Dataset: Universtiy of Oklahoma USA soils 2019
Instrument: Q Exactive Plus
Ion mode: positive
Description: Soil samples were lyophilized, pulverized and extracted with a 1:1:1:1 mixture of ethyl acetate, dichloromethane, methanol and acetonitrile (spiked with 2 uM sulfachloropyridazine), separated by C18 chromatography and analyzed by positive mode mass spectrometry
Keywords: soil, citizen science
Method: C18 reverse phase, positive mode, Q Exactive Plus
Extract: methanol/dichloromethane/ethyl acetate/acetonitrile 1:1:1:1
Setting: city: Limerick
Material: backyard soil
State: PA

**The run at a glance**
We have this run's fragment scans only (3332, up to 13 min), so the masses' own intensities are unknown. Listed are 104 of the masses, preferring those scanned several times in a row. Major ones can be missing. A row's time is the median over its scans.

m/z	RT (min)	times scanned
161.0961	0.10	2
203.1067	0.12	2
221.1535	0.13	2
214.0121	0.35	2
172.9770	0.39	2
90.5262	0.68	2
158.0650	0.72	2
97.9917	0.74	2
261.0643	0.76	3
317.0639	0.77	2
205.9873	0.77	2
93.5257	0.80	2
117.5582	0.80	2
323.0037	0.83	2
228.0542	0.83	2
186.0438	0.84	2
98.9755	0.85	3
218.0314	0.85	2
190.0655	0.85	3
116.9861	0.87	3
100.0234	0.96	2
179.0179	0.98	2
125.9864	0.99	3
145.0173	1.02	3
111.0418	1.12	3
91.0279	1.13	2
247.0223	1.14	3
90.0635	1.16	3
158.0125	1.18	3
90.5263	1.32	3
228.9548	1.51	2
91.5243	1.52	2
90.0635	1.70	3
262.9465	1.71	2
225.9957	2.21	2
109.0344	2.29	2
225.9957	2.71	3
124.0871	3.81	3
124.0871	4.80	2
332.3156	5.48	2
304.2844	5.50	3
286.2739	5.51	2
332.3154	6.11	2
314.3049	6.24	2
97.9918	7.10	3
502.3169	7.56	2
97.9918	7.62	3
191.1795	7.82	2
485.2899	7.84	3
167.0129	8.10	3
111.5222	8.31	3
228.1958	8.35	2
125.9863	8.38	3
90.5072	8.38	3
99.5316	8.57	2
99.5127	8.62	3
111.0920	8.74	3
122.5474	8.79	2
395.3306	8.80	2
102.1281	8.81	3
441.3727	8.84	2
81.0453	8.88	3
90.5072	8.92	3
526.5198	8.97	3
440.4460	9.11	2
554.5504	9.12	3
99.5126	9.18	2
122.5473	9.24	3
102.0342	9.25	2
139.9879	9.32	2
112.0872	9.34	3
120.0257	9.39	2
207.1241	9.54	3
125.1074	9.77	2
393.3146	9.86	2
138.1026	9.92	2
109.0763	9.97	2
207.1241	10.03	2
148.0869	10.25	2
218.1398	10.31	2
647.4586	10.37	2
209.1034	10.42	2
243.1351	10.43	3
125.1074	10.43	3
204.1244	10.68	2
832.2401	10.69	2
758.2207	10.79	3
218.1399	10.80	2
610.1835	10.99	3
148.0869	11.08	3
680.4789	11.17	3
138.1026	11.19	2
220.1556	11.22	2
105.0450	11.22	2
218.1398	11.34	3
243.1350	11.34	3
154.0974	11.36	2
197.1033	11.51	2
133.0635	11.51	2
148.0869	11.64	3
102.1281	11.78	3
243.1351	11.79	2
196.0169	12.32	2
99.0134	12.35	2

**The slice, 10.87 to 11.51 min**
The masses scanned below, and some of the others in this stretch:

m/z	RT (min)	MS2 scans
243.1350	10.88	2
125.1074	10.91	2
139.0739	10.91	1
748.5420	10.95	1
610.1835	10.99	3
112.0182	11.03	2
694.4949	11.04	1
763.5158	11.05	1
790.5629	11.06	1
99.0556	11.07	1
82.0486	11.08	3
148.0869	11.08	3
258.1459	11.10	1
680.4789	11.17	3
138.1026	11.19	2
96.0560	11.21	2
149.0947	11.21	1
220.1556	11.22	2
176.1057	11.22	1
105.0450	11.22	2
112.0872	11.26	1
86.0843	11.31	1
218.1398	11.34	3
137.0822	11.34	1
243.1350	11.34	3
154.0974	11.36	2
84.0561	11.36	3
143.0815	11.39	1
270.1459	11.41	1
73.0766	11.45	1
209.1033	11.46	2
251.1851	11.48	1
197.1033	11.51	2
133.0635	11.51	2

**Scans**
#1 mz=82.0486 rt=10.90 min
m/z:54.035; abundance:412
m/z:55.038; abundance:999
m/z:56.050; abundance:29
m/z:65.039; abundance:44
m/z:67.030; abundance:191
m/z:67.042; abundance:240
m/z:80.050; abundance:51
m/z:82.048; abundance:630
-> Precursor loses HCN to 55.038.

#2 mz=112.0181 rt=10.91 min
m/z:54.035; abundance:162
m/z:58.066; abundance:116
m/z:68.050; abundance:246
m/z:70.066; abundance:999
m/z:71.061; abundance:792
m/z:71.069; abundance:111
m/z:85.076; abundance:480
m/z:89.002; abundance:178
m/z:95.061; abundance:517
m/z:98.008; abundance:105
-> No annotation.

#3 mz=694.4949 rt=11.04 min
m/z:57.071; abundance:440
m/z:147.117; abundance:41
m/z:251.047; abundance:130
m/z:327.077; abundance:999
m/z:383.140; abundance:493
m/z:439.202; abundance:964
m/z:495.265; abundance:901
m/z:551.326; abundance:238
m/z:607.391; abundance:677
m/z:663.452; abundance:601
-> Small ions: 57.071 C4H9+. Tentative formulas, best first: C36H74NO7P2+ 0.28.

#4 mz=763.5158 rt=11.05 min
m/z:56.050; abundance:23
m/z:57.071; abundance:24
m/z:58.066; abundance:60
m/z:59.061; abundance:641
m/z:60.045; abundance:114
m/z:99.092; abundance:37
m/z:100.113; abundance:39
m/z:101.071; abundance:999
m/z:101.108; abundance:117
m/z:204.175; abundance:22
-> Small ions: 101.108 C5H13N2+, 101.071 C4H9N2O+, 60.045 C2H6NO+, 59.061 C2H7N2+, 58.066 C3H8N+.

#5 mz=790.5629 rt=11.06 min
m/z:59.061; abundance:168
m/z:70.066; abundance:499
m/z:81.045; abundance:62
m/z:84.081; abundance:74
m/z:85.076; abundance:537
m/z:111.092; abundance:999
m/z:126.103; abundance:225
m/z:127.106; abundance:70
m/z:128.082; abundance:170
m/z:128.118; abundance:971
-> Small ions: 128.118 C6H14N3+, 126.103 C6H12N3+, 111.092 C6H11N2+, 85.076 C4H9N2+, 70.066 C4H8N+. Possible markers: 70.066 (proline immonium).

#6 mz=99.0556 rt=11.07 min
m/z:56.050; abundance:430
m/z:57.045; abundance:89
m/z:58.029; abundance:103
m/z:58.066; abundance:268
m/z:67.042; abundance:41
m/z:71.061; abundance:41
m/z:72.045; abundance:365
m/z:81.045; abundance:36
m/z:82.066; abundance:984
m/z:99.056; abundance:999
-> Precursor loses HCN to 72.045, HNCO to 56.050. Assigned product ions: 72.045 C3H6NO+, 58.029 C2H4NO+, 56.050 C3H6N+. C4H7N2O+; most likely C4H6N2O as [M+H]+. No structure assigned.

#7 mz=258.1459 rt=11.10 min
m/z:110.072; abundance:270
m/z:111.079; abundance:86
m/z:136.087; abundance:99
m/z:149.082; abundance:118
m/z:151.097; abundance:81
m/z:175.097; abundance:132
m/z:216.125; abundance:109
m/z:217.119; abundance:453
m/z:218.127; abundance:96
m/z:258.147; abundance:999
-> Small ions: 149.082 C7H9N4+, 136.087 C7H10N3+, 110.072 C5H8N3+. Possible markers: 110.072 (histidine immonium).

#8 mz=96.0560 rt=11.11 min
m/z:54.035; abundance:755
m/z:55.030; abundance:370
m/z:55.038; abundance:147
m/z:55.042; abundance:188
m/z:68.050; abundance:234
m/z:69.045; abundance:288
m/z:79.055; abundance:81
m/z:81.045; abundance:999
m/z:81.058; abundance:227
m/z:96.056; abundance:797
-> Precursor loses HCN to 69.045. Best ion formula, uncertain: C4H6N3+.

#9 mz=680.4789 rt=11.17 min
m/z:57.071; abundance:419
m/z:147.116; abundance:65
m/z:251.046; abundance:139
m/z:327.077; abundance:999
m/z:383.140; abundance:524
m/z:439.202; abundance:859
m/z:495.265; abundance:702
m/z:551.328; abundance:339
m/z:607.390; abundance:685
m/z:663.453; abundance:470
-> Precursor loses NH3 to 663.453. Peaks explained: 607.390 C38H56O4P+, 495.265 C30H40O4P+, 439.202 C26H32O4P+, 383.140 C22H24O4P+. Best ion formula, uncertain: C42H67NO4P+. (p = 0.85) Likely class: Organic phosphoric acids and derivatives.

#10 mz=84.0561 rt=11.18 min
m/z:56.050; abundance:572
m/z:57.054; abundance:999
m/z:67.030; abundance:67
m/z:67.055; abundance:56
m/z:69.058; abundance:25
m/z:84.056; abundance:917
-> Small ions: 67.055 C5H7+, 67.030 C3H3N2+, 56.050 C3H6N+.

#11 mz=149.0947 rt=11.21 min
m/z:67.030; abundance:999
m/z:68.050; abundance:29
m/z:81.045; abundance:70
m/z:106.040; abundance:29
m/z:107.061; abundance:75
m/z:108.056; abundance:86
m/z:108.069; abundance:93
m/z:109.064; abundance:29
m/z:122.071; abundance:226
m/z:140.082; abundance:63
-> Small ions: 122.071 C6H8N3+, 108.056 C5H6N3+, 107.061 C6H7N2+, 81.045 C4H5N2+.

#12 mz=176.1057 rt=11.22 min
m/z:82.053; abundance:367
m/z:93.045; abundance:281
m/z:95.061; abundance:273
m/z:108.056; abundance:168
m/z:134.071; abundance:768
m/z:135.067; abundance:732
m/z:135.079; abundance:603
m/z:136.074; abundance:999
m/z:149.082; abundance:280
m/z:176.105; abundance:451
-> Small ions: 135.067 C6H7N4+, 134.071 C7H8N3+, 108.056 C5H6N3+.

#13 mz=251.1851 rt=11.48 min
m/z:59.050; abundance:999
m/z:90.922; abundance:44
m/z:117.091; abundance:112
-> Fragment formulas: 117.091 C6H13O2+, 59.050 C3H7O+. C12H27O5+; most likely C12H26O5 as [M+H]+. No structure assigned. (p = 0.72).
Candidates for C12H26O5 [M+H]+, with the chance of each: Tetrapropylene glycol, CC(O)COC(C)COC(C)COC(C)CO 0.38; CC(O)COC(C)COCC(C)OCC(C)O 0.08; not listed 0.54

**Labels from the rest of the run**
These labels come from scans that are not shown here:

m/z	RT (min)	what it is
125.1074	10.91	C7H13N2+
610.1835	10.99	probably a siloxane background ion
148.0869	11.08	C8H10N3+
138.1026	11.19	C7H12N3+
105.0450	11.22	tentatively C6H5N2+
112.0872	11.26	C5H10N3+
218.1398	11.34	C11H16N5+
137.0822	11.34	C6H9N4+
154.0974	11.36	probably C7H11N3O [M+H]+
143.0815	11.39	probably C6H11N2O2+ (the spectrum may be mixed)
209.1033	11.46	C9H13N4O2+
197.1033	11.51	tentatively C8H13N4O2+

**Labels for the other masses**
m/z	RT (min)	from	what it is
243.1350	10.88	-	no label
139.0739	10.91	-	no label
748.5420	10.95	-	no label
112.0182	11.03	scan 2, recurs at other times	no label (perhaps background, or a peak's tail)
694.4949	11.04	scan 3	no label
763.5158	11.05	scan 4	no label
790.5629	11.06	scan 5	no label
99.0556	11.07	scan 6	probably C4H6N2O [M+H]+
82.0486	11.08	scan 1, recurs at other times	no label (perhaps background, or a peak's tail)
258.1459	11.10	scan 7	no label
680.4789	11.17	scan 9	tentatively C42H67NO4P+
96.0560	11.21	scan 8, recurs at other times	tentatively C4H6N3+ (perhaps background, or a peak's tail)
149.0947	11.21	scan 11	no label
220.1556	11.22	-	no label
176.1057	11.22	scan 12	no label
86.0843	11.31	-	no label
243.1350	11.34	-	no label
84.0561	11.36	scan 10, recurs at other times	no label (perhaps background, or a peak's tail)
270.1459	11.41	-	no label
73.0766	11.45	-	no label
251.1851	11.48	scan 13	probably C12H26O5 [M+H]+
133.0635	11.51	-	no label